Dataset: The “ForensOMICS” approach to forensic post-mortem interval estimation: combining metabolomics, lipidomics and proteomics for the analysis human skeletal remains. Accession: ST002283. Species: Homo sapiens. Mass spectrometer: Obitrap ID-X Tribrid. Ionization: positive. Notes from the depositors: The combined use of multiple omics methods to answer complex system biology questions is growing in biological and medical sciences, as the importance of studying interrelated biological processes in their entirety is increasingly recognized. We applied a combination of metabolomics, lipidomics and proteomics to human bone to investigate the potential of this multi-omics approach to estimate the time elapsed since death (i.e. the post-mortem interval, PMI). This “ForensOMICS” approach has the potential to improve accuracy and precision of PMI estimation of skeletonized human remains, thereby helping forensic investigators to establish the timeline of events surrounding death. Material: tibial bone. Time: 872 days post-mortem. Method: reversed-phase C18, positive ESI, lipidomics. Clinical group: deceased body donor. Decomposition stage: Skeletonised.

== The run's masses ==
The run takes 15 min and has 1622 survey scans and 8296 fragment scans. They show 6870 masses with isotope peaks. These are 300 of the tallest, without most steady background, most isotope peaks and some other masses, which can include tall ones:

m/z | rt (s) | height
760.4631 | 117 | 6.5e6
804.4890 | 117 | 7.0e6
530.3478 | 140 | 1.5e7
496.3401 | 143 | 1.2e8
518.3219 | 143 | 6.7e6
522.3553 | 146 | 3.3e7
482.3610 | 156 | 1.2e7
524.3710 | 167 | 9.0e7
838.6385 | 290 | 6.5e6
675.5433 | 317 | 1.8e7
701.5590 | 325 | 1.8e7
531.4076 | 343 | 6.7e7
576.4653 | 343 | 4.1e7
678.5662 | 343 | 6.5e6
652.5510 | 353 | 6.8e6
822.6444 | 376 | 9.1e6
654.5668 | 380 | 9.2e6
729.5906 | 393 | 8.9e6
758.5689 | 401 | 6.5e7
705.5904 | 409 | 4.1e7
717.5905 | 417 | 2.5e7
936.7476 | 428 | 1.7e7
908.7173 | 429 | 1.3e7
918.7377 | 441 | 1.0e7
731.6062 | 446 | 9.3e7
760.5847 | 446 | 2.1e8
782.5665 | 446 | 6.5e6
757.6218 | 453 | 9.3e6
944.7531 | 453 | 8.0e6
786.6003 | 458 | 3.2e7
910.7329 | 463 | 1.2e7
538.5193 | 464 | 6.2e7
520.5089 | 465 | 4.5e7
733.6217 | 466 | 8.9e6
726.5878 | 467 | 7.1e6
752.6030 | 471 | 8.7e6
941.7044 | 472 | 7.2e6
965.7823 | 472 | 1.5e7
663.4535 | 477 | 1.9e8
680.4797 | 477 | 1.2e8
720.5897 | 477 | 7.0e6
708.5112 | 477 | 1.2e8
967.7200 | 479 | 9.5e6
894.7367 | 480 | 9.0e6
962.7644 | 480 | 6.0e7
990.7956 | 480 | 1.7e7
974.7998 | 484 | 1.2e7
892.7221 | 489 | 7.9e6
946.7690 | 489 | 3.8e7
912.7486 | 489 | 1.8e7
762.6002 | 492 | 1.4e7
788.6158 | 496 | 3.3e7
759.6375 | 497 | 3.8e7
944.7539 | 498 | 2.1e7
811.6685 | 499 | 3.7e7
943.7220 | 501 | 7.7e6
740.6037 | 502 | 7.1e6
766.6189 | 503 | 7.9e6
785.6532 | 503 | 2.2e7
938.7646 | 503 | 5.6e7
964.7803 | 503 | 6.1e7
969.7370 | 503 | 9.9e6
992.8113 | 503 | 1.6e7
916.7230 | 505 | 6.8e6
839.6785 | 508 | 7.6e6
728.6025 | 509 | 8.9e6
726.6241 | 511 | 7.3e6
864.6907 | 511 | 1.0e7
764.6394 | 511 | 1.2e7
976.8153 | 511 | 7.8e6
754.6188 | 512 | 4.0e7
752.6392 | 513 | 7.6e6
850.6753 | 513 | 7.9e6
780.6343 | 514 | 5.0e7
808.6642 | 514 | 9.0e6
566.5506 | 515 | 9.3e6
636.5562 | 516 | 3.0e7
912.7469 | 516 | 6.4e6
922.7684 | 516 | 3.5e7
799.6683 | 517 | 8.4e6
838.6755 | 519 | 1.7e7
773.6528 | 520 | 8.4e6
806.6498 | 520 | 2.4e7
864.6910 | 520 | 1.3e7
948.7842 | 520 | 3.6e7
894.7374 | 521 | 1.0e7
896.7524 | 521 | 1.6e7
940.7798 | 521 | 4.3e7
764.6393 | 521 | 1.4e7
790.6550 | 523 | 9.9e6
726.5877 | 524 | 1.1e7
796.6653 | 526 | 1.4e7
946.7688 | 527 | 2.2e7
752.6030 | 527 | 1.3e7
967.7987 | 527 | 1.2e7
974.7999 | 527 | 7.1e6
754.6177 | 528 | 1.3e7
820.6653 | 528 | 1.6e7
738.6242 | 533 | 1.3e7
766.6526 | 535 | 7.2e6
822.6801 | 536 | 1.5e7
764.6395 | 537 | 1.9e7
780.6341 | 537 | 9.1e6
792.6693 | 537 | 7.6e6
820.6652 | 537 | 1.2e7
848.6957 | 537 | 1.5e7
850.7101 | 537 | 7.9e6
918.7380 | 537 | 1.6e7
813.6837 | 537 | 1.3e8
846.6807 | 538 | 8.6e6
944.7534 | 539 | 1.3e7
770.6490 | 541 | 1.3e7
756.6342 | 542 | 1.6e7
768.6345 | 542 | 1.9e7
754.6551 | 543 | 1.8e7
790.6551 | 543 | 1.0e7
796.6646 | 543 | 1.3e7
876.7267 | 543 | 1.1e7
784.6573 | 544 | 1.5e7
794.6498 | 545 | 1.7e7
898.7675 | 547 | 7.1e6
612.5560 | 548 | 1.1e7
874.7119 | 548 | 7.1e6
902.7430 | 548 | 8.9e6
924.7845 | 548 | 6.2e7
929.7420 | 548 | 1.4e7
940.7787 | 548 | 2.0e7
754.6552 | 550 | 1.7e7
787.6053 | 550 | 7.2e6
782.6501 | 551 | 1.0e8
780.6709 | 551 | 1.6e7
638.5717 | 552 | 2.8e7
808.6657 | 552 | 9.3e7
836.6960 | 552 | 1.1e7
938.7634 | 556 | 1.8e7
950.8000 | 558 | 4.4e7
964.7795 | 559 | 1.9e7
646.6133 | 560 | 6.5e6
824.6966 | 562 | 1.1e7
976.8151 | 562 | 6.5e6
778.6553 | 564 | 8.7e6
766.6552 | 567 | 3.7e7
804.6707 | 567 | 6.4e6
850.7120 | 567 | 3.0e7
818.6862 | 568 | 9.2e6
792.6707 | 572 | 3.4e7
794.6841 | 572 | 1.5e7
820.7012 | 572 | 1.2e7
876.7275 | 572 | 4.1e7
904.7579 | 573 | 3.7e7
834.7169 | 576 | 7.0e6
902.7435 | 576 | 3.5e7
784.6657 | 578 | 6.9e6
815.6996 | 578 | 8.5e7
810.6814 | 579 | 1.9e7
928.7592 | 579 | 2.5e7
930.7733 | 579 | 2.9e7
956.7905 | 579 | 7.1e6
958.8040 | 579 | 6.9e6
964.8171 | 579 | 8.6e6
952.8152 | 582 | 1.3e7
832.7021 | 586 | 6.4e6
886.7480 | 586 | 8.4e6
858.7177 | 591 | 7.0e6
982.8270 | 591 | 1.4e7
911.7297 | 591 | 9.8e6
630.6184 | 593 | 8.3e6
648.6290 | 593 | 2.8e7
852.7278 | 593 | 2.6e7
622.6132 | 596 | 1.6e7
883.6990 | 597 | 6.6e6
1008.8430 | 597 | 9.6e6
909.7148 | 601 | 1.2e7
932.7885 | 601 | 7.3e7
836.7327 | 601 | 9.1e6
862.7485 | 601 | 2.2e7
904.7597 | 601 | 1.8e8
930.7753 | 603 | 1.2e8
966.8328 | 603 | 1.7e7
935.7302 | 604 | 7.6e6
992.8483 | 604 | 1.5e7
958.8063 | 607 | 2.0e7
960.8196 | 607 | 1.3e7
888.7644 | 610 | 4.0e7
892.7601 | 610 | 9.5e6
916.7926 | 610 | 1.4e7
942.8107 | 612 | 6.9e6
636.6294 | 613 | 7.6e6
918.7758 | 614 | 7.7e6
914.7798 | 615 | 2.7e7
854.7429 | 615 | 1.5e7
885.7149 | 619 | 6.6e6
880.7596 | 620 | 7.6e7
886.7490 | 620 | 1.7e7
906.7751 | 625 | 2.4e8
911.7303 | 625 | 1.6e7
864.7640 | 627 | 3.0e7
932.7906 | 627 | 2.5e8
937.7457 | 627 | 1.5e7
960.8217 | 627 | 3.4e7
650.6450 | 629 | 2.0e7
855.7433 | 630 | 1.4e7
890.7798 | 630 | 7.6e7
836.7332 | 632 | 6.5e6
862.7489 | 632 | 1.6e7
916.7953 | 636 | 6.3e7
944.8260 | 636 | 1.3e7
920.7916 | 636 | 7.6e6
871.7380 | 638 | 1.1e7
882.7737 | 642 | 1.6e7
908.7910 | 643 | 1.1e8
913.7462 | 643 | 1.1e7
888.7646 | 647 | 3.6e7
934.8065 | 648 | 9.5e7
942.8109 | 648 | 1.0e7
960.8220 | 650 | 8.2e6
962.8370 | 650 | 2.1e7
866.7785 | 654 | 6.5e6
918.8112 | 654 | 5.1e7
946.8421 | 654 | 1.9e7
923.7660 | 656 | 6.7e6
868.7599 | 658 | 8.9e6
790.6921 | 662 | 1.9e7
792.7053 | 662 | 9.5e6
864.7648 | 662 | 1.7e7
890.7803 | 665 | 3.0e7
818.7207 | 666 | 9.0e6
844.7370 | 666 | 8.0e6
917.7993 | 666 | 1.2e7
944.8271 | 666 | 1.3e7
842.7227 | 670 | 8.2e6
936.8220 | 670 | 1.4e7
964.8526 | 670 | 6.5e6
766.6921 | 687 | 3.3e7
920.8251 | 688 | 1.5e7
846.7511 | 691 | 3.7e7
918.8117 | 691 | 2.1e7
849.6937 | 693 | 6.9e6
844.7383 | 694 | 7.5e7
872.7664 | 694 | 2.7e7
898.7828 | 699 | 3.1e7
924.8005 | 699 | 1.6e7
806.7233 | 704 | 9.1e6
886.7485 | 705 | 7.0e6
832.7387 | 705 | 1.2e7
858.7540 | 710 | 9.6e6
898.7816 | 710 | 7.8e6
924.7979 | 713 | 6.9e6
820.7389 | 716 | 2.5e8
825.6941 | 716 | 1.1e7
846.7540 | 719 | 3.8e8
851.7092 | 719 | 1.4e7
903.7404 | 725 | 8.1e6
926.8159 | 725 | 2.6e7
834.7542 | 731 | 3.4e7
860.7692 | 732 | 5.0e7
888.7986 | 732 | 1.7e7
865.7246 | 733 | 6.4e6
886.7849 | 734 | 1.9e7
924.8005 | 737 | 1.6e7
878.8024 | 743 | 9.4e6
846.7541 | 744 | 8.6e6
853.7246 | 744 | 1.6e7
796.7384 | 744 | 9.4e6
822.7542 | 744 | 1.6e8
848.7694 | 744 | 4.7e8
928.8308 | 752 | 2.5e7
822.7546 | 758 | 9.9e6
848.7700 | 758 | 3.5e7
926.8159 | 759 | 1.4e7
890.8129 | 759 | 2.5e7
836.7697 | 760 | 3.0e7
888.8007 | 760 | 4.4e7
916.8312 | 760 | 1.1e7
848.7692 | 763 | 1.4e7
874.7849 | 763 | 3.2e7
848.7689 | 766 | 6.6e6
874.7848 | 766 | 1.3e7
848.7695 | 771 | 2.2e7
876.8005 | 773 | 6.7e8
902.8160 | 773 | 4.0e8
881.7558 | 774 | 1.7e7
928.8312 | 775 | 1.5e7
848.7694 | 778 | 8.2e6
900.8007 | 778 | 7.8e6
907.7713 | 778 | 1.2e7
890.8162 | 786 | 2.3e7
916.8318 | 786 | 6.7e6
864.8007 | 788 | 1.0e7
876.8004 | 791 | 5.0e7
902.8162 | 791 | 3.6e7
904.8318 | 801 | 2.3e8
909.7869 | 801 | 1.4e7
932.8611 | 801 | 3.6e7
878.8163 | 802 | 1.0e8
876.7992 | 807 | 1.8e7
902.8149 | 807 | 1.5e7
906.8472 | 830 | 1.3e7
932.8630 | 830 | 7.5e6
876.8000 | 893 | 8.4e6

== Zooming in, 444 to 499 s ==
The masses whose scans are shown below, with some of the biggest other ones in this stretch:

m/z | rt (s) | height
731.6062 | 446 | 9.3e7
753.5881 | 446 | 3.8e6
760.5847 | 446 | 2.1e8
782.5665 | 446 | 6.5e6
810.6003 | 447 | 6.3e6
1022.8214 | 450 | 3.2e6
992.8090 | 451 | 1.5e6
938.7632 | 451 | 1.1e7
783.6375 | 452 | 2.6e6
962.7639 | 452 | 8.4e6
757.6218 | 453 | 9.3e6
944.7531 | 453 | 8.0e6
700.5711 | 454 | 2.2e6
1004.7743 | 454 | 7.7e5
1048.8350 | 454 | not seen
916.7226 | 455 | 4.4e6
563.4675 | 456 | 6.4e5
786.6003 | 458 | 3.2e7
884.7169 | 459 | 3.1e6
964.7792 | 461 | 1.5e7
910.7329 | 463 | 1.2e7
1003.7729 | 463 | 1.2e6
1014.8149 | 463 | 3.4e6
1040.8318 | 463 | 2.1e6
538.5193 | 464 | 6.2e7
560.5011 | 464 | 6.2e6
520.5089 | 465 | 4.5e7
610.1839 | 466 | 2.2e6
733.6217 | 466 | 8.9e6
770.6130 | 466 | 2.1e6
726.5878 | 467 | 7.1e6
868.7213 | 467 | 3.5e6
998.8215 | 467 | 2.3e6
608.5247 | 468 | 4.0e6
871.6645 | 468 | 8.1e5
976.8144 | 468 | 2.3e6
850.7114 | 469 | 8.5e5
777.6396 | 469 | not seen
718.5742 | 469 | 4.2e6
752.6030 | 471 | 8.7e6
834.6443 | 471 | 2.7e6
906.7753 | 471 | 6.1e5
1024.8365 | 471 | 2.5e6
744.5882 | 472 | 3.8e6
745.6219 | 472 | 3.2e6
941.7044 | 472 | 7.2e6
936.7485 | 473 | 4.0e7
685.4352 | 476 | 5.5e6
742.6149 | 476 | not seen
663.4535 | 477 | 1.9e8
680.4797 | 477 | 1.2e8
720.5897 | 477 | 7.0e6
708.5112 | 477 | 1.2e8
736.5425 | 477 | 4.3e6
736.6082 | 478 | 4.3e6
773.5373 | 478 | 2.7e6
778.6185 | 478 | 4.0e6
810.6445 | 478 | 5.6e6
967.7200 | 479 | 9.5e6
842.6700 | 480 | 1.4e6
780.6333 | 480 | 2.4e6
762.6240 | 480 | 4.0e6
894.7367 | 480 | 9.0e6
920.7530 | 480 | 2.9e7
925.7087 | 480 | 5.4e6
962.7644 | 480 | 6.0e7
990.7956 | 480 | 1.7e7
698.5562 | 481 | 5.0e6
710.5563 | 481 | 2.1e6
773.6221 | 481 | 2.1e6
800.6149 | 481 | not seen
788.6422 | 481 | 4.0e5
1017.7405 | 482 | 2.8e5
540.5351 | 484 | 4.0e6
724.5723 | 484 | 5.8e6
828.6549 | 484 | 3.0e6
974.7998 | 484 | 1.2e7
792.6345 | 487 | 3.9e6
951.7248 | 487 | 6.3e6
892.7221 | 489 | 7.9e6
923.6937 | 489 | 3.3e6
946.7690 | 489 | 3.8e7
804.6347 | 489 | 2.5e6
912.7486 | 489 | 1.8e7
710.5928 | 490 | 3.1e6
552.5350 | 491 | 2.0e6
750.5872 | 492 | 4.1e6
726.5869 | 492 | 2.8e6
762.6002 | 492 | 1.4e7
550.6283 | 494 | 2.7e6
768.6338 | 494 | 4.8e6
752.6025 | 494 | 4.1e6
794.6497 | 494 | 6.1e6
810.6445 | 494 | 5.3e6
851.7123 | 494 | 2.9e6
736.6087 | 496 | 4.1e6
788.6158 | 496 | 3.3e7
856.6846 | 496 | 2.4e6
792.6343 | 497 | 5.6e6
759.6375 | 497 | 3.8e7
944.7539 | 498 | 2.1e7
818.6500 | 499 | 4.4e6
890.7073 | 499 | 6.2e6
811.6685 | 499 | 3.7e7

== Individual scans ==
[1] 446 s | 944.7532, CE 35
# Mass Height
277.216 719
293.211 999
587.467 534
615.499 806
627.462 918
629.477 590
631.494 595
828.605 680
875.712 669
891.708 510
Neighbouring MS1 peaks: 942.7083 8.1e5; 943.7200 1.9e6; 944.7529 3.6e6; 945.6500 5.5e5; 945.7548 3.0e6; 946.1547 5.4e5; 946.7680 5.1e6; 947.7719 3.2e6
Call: C57H102NO9+; most likely C57H98O9 as [M+NH4]+. No structure assigned.
Peaks: 891.708 = C57H95O7+ loss of 2 H2O + NH3; 631.494 = C39H67O6+; 629.477 = C39H65O6+; 627.462 = C39H63O6+; 615.499 = C39H67O5+; 587.467 = C37H63O5+; 293.211 = C18H29O3+; 277.216 = C18H29O2+

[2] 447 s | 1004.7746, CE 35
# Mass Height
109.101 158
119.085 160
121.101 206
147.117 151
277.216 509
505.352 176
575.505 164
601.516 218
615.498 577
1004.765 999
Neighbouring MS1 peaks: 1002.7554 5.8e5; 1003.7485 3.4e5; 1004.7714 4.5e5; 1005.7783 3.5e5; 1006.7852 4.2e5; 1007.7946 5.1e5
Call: By mass alone: 147.117 C11H15+, 119.085 C9H11+, 109.101 C8H13+. No formula scored well. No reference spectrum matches.

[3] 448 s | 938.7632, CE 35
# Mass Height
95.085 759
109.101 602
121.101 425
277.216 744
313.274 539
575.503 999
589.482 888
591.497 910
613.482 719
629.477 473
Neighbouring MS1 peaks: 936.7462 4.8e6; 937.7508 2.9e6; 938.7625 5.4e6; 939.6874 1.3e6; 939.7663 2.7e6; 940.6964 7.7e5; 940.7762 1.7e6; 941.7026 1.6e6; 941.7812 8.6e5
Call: By mass alone: 109.101 C8H13+, 95.085 C7H11+. No formula scored well. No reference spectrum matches.

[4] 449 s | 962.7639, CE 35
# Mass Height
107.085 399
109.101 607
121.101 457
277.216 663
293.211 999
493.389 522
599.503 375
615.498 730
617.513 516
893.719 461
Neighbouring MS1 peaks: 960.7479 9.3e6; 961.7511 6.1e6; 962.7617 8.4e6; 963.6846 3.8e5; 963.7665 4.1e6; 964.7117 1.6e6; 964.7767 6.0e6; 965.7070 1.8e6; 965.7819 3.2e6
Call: Tentative composition C57H104NO10+. This ion alone may not settle the call.
Peaks: 617.513 = C39H69O5+; 615.498 = C39H67O5+; 599.503 = C39H67O4+; 493.389 = C30H53O5+; 293.211 = C18H29O3+; 277.216 = C18H29O2+; 109.101 = C8H13+; 107.085 = C8H11+

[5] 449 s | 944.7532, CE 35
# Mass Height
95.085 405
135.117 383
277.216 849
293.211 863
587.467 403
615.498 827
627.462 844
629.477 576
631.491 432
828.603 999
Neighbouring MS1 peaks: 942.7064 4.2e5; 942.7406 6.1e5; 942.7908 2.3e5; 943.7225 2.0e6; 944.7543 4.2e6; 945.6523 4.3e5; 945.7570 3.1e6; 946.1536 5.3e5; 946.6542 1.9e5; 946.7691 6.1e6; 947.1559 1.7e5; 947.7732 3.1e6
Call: Tentative composition C57H102NO9+.
Peaks: 631.491 = C39H67O6+; 629.477 = C39H65O6+; 627.462 = C39H63O6+; 615.498 = C39H67O5+; 587.467 = C37H63O5+; 293.211 = C18H29O3+; 277.216 = C18H29O2+; 95.085 = C7H11+

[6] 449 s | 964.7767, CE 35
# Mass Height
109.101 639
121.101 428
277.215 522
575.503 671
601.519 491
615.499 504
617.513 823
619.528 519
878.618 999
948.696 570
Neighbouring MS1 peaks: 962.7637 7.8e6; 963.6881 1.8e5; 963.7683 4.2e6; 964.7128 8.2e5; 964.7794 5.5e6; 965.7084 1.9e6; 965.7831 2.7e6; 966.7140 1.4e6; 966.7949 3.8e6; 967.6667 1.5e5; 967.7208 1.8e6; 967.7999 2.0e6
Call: By mass alone: 109.101 C8H13+. No formula scored well. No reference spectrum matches.

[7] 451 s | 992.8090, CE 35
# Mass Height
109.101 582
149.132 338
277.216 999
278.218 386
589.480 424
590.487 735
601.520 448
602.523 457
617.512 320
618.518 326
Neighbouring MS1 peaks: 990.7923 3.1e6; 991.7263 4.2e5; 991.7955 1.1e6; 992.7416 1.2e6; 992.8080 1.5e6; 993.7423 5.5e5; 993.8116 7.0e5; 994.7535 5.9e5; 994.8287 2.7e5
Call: By mass alone: 149.132 C11H17+, 109.101 C8H13+. No formula scored well. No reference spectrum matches.

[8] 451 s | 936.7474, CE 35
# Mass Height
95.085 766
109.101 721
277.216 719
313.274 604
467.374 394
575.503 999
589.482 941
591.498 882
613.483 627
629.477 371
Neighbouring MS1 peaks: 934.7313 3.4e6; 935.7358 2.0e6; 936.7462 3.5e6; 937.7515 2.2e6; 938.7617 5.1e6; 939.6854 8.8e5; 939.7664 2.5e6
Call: By mass alone: 109.101 C8H13+, 95.085 C7H11+. No formula scored well. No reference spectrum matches.

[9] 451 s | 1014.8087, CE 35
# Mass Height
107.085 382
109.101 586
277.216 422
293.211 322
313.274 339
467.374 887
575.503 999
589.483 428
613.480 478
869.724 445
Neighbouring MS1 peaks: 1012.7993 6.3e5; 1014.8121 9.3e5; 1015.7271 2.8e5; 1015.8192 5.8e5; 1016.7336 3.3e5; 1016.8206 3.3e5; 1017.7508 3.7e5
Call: By mass alone: 109.101 C8H13+, 107.085 C8H11+. No formula scored well. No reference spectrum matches.

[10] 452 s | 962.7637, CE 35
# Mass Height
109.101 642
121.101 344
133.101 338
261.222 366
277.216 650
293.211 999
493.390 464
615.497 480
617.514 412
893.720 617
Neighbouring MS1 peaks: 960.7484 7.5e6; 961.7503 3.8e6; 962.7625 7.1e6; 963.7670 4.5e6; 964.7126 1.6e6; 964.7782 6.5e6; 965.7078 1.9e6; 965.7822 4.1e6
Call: By mass alone: 109.101 C8H13+. No formula scored well. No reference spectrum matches.

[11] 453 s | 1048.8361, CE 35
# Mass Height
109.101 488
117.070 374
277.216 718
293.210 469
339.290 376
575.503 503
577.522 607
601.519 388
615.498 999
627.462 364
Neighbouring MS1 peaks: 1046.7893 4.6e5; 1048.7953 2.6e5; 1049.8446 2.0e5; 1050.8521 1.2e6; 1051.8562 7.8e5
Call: By mass alone: 117.070 C9H9+, 109.101 C8H13+. No formula scored well. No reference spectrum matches.

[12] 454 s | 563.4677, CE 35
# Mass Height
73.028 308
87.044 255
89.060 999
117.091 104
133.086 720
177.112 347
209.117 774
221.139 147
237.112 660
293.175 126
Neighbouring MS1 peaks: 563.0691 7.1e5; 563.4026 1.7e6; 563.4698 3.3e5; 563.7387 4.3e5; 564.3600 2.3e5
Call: C35H63O5+; most likely C35H62O5 as [M+H]+. No structure assigned. A better scan would help confirm this. The spectrum may be mixed.
Peaks: 293.175 = C17H25O4+; 237.112 = C13H17O4+; 209.117 = C12H17O3+; 117.091 = C6H13O2+; 87.044 = C4H7O2+; 73.028 = C3H5O2+

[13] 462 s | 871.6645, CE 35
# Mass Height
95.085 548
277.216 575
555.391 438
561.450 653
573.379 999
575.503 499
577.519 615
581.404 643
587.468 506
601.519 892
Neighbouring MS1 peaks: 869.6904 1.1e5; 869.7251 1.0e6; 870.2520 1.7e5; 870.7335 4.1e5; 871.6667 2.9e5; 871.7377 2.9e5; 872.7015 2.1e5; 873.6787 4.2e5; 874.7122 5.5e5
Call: By mass alone: 95.085 C7H11+. No formula scored well. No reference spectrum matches.

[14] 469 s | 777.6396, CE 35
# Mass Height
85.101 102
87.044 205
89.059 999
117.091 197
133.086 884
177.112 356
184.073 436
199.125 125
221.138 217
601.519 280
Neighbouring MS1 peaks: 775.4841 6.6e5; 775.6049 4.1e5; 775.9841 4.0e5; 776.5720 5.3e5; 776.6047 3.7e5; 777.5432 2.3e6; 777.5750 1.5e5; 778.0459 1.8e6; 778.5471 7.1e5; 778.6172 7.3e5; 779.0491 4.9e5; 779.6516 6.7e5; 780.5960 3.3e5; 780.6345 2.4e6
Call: By mass alone: 117.091 C6H13O2+, 89.059 C4H9O2+, 87.044 C4H7O2+, 85.101 C6H13+. Often a marker: 89.059 (polyethylene glycol unit); isomers are possible. No formula scored well. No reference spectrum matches.

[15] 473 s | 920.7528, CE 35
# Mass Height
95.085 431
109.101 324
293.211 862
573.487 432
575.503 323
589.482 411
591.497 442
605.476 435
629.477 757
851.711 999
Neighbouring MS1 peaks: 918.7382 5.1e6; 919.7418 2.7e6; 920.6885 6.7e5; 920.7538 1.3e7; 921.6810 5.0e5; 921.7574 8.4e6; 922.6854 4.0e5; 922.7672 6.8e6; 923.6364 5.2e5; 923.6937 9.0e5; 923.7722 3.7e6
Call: Tentative composition C55H102NO9+.
Peaks: 605.476 = C37H65O6+; 591.497 = C37H67O5+; 589.482 = C37H65O5+; 575.503 = C37H67O4+; 573.487 = C37H65O4+; 293.211 = C18H29O3+; 109.101 = C8H13+; 95.085 = C7H11+

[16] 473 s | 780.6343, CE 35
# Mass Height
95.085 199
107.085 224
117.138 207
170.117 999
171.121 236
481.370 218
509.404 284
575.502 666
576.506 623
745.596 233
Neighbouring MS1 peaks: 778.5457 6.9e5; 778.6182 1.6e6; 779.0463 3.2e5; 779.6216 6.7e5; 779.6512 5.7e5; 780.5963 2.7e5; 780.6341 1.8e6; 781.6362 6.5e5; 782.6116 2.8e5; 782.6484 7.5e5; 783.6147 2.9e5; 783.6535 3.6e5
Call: Precursor loses H2O + NH3 to 745.596. By mass alone: 170.117 C9H16NO2+, 117.138 C6H17N2+, 107.085 C8H11+, 95.085 C7H11+. No formula scored well. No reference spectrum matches.

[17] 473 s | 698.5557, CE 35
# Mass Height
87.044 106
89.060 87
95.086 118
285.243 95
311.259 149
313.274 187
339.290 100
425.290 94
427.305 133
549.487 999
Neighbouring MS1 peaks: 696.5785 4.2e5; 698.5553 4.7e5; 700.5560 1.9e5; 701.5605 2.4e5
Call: Tentative composition C40H76NO8+.
Peaks: 549.487 = C35H65O4+; 427.305 = C24H43O6+; 425.290 = C24H41O6+; 339.290 = C21H39O3+; 313.274 = C19H37O3+; 311.259 = C19H35O3+; 285.243 = C17H33O3+; 95.086 = C7H11+; 87.044 = C4H7O2+

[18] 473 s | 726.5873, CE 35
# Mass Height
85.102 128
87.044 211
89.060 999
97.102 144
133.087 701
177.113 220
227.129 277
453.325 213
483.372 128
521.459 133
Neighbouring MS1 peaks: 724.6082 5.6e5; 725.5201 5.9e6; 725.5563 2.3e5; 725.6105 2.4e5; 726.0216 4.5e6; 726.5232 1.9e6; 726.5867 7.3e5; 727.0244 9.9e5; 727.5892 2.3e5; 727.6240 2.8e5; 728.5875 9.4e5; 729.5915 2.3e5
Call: By mass alone: 97.102 C7H13+, 89.060 C4H9O2+, 87.044 C4H7O2+, 85.102 C6H13+. Often a marker: 89.060 (polyethylene glycol unit); isomers are possible. No formula scored well. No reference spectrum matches. The spectrum may be mixed.

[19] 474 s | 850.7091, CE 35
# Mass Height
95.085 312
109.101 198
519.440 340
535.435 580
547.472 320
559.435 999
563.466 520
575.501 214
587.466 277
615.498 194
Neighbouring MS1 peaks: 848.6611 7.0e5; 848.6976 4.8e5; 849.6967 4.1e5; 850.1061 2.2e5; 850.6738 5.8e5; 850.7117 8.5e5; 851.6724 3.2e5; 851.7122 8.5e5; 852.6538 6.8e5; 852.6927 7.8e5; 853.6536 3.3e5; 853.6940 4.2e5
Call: Tentative composition C51H96NO8+.
Peaks: 575.501 = C37H67O4+; 563.466 = C35H63O5+; 547.472 = C35H63O4+; 535.435 = C33H59O5+; 519.440 = C33H59O4+; 109.101 = C8H13+; 95.085 = C7H11+

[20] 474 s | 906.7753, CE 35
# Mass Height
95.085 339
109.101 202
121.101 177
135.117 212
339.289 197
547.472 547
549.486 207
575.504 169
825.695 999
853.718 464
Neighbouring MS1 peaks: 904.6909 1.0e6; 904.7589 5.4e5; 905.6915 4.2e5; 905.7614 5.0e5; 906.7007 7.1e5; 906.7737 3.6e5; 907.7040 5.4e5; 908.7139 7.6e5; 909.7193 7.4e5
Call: Tentative composition C55H104NO8+. The spectrum may be mixed.
Peaks: 825.695 = C53H93O6+; 575.504 = C37H67O4+; 549.486 = C35H65O4+; 547.472 = C35H63O4+; 339.289 = C21H39O3+; 109.101 = C8H13+; 95.085 = C7H11+

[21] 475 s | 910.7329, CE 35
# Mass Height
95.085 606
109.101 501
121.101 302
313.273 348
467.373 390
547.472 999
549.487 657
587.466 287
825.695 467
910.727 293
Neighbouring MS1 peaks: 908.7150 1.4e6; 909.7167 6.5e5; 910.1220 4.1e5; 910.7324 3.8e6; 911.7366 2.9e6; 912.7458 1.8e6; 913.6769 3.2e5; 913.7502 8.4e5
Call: By mass alone: 109.101 C8H13+, 95.085 C7H11+. No formula scored well. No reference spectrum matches.

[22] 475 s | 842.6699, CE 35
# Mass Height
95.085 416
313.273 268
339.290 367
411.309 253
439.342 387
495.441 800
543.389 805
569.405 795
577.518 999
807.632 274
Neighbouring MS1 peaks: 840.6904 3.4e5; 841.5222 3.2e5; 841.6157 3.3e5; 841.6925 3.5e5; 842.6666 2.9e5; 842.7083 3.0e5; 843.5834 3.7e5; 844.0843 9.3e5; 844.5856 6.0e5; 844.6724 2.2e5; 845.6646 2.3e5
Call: By mass alone: 95.085 C7H11+. No formula scored well. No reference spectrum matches. The spectrum may be mixed.

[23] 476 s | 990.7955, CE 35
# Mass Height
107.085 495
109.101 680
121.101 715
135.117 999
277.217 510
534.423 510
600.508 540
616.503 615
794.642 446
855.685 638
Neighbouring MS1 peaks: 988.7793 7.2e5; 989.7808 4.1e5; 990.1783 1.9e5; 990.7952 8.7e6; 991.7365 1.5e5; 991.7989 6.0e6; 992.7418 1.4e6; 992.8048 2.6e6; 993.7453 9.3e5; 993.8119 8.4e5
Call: By mass alone: 109.101 C8H13+, 107.085 C8H11+. No formula scored well. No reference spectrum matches.

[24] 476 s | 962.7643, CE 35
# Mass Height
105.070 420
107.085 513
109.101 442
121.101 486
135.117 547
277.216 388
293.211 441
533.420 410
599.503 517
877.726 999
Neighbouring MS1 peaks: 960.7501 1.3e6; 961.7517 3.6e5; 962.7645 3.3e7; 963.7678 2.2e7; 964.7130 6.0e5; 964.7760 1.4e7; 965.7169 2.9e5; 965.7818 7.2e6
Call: By mass alone: 109.101 C8H13+, 107.085 C8H11+, 105.070 C8H9+. No formula scored well. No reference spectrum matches.

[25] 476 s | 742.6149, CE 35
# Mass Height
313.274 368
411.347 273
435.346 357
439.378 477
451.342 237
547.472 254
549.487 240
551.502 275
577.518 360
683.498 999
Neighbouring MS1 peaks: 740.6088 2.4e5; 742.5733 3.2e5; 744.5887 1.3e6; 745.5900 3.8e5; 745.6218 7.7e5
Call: Tentative composition C43H84NO8+. A better scan would help confirm this.
Peaks: 577.518 = C37H69O4+; 551.502 = C35H67O4+; 549.487 = C35H65O4+; 439.378 = C27H51O4+; 411.347 = C25H47O4+; 313.274 = C19H37O3+

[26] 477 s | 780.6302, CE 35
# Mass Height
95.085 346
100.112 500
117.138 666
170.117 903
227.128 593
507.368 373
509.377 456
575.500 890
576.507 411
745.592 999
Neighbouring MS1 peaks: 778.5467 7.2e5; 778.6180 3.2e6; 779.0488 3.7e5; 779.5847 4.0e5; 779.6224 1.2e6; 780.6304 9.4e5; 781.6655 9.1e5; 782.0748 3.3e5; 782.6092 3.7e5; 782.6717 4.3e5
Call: Tentative composition C46H86NO8+.
Peaks: 575.500 = C37H67O4+; 507.368 = C30H51O6+; 227.128 = C12H19O4+; 170.117 = C9H16NO2+; 95.085 = C7H11+

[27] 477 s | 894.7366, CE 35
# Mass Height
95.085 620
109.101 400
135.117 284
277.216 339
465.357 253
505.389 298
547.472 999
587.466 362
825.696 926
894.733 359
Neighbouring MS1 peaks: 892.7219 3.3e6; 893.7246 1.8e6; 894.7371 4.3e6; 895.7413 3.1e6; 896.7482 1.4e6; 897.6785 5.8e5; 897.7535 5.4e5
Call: By mass alone: 109.101 C8H13+, 95.085 C7H11+. No formula scored well. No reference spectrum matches.

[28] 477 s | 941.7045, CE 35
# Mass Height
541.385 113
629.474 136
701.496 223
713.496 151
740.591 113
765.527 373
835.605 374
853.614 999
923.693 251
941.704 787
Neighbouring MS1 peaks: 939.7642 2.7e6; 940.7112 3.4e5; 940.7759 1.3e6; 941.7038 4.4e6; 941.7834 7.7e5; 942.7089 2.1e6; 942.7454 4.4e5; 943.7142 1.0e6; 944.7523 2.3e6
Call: Tentative composition C55H98NaO10+. The call may need more than this one scan.
Peaks: 941.704 = precursor; 923.693 = C55H96NaO9+ loss of H2O; 853.614 = C50H86NaO9+ loss of C5H12O; 713.496 = C41H70NaO8+

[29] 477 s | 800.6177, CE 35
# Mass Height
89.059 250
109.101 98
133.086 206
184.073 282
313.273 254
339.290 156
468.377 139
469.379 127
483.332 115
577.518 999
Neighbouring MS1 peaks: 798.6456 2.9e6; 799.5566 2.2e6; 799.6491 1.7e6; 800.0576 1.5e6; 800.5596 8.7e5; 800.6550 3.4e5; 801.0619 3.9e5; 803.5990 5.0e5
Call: Tentative composition C45H87NO8P+.
Peaks: 577.518 = C37H69O4+; 469.379 = C28H54O3P+; 339.290 = C21H39O3+; 313.273 = C19H37O3+; 184.073 = C5H15NO4P+; 109.101 = C8H13+

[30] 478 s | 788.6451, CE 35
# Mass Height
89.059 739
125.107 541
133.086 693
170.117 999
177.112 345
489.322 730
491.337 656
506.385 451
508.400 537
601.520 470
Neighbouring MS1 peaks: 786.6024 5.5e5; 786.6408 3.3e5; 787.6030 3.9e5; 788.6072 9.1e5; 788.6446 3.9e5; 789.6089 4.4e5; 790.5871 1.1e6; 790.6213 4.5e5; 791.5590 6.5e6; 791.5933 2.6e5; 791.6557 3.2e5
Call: By mass alone: 170.117 C9H16NO2+, 125.107 C7H13N2+, 89.059 C4H9O2+. Often a marker: 89.059 (polyethylene glycol unit); isomers are possible. No formula scored well. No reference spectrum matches. The spectrum may be mixed.

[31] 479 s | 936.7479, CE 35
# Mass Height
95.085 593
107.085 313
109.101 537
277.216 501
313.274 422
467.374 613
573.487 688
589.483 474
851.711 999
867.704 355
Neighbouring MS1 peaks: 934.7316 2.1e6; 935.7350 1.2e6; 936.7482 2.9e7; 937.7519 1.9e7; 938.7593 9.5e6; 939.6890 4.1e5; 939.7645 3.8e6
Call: By mass alone: 109.101 C8H13+, 107.085 C8H11+, 95.085 C7H11+. No formula scored well. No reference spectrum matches.

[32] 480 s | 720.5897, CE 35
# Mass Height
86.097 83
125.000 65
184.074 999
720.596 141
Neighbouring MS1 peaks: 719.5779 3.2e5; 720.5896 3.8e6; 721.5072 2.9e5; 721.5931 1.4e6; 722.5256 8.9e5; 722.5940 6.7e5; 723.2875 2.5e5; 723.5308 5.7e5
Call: C40H83NO7P+; most likely C40H82NO7P as [M+H]+. No structure assigned.
Peaks: 720.596 = precursor; 125.000 = C2H6O4P+; 86.097 = C5H12N+

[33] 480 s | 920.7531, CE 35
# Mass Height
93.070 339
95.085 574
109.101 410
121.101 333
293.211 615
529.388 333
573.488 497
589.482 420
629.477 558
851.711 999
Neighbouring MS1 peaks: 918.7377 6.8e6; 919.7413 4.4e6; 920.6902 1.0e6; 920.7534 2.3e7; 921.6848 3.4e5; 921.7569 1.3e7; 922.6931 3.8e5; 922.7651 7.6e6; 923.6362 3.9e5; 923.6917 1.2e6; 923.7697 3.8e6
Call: Tentative composition C55H102NO9+.
Peaks: 589.482 = C37H65O5+; 573.488 = C37H65O4+; 293.211 = C18H29O3+; 109.101 = C8H13+; 95.085 = C7H11+; 93.070 = C7H9+

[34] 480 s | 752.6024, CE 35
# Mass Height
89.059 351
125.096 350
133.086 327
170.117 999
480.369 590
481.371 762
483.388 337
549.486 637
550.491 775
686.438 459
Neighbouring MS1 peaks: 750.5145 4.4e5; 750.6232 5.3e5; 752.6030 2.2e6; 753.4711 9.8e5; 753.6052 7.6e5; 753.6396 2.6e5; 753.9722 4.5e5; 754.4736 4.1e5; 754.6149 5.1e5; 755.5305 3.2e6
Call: Ion formula C44H82NO8+; adduct and structure open. Class: Glycerolipids. A better scan would help confirm this.
Peaks: 549.486 = C35H65O4+; 481.371 = C25H53O8+; 480.369 = C28H50NO5+; 170.117 = C9H16NO2+; 125.096 = C8H13O+

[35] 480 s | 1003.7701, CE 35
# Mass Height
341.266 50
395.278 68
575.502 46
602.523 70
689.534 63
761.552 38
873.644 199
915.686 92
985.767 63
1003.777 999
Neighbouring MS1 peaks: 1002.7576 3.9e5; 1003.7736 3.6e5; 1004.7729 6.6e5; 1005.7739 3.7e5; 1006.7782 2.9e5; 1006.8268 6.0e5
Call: No formula scored well. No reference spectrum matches.

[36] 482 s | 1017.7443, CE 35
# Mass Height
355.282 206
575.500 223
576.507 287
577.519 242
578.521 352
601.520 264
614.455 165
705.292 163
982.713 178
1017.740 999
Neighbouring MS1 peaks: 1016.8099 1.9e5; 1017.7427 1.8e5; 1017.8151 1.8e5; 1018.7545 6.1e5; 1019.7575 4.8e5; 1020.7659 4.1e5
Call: No formula scored well. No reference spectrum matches.

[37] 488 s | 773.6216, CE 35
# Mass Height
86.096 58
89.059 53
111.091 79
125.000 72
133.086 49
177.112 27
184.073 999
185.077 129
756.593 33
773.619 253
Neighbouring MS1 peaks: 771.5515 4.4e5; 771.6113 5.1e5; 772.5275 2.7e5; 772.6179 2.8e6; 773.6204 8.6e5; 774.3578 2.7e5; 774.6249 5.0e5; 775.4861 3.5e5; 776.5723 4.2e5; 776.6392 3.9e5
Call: By mass alone: 111.091 C6H11N2+, 89.059 C4H9O2+, 86.096 C5H12N+. No formula scored well. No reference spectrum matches.

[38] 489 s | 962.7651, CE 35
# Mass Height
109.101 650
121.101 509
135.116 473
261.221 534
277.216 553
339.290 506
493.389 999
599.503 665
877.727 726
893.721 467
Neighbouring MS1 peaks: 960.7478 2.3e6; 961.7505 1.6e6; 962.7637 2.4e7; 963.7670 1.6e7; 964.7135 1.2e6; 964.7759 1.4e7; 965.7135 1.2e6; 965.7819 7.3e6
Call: By mass alone: 109.101 C8H13+. No formula scored well. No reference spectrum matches.

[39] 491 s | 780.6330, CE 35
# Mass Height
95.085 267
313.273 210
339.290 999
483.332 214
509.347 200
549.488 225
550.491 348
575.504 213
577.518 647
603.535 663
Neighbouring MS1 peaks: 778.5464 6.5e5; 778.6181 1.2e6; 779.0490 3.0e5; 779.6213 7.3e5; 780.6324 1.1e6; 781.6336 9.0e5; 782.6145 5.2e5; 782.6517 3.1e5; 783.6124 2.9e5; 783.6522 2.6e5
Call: By mass alone: 95.085 C7H11+. No formula scored well. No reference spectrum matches.

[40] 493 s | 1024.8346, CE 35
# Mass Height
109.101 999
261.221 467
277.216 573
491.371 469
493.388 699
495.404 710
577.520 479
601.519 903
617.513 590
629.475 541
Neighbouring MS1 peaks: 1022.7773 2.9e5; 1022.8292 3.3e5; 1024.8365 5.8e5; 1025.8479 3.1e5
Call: Tentative composition C67H110NO6+.
Peaks: 629.475 = C39H65O6+; 617.513 = C39H69O5+; 601.519 = C39H69O4+; 577.520 = C37H69O4+; 495.404 = C30H55O5+; 493.388 = C30H53O5+; 491.371 = C30H51O5+; 277.216 = C18H29O2+; 261.221 = C18H29O+; 109.101 = C8H13+

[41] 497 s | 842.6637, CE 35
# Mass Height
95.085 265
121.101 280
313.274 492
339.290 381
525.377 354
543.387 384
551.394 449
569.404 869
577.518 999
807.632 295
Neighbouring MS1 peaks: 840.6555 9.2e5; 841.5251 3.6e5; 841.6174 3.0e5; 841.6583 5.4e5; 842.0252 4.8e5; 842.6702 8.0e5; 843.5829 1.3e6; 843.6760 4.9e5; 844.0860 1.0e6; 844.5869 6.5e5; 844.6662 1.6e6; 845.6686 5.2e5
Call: By mass alone: 95.085 C7H11+. No formula scored well. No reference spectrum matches.

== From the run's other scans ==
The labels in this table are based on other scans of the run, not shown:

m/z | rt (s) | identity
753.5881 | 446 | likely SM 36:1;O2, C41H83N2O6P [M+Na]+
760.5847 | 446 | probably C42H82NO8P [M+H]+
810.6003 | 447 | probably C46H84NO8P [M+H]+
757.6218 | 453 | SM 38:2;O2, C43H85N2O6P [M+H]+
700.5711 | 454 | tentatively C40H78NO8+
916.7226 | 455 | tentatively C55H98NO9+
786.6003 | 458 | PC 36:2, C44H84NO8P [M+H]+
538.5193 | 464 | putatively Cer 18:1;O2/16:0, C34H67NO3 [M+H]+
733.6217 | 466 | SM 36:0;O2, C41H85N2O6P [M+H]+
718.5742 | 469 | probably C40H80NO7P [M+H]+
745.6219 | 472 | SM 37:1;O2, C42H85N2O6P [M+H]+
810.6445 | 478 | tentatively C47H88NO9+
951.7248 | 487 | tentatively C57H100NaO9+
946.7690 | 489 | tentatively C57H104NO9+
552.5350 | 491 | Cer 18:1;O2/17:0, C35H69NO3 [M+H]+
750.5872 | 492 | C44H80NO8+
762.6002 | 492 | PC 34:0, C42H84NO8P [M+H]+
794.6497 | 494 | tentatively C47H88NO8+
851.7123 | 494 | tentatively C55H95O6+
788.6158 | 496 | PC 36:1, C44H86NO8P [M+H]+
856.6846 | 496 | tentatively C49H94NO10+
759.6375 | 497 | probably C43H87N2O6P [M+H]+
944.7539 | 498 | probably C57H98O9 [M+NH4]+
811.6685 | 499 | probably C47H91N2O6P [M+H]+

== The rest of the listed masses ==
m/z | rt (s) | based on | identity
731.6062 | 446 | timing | probably [M+H]+ of the molecule that gives 753.5881 (likely SM 36:1;O2)
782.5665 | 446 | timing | probably [M+Na]+ of the molecule that gives 760.5847 (C42H82NO8P)
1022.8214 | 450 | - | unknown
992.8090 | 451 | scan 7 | unknown
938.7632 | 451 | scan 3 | unknown
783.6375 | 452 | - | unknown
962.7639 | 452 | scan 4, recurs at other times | tentatively C57H104NO10+ (perhaps background, or a peak's tail)
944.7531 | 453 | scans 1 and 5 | probably C57H98O9 [M+NH4]+
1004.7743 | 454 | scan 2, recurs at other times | unknown (perhaps background, or a peak's tail)
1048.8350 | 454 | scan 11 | unknown
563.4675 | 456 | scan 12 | probably C35H62O5 [M+H]+ (the spectrum may be mixed)
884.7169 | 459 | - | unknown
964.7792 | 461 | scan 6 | unknown
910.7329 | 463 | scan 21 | unknown
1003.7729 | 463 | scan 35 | unknown
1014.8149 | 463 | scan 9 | unknown
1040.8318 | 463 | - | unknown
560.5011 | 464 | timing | probably [M+Na]+ of the molecule that gives 538.5193 (putatively Cer 18:1;O2/16:0)
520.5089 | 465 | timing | probably [M+H-H2O]+ of the molecule that gives 538.5193 (putatively Cer 18:1;O2/16:0)
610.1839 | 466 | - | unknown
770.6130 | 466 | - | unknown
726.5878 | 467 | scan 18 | unknown
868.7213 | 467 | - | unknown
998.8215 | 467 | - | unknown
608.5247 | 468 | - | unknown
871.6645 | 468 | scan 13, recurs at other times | unknown (perhaps background, or a peak's tail)
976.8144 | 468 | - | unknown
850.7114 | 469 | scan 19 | tentatively C51H96NO8+
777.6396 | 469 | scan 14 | unknown
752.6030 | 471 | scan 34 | probably C44H82NO8+
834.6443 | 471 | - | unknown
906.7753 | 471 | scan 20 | tentatively C55H104NO8+ (the spectrum may be mixed)
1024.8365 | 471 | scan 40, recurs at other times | tentatively C67H110NO6+ (perhaps background, or a peak's tail)
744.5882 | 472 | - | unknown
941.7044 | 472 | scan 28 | tentatively C55H98NaO10+
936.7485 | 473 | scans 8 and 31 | unknown
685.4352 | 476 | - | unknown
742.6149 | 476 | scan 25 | tentatively C43H84NO8+ (not in the survey scan, so doubtful)
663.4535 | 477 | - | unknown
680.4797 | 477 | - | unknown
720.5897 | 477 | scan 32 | probably C40H82NO7P [M+H]+
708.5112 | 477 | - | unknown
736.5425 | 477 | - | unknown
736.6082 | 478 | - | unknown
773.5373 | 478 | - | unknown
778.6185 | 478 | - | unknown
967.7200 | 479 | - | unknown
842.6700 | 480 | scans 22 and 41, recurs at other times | unknown (perhaps background, or a peak's tail)
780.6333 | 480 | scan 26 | tentatively C46H86NO8+
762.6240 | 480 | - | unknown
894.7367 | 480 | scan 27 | unknown
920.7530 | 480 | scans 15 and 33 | tentatively C55H102NO9+
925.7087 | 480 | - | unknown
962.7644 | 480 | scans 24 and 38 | unknown
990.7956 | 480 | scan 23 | unknown
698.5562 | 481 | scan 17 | tentatively C40H76NO8+
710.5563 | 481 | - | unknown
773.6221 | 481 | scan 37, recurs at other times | unknown (perhaps background, or a peak's tail)
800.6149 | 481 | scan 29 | tentatively C45H87NO8P+ (not in the survey scan, so doubtful)
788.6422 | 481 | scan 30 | unknown
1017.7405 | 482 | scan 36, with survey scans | probably an isotope peak of 1016.7371
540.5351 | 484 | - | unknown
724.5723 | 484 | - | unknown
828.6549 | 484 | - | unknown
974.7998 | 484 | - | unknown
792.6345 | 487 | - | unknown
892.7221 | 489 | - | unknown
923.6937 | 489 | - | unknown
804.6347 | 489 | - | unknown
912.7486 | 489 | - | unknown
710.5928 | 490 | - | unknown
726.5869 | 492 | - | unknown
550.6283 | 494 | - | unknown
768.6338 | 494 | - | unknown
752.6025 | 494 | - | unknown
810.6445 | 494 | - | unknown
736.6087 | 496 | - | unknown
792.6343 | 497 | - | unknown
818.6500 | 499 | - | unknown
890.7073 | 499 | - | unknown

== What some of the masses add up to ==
- At 446 s, 2 masses probably come from one molecule, likely SM 36:1;O2 (C41H83N2O6P): 753.5881 [M+Na]+ and 731.6062 [M+H]+.
- At 446 s, 2 masses probably come from one molecule, C42H82NO8P: 760.5847 [M+H]+ and 782.5665 [M+Na]+.
- At 464 s, 3 masses probably come from one molecule, putatively Cer 18:1;O2/16:0 (C34H67NO3): 538.5193 [M+H]+, 560.5011 [M+Na]+ and 520.5089 [M+H-H2O]+.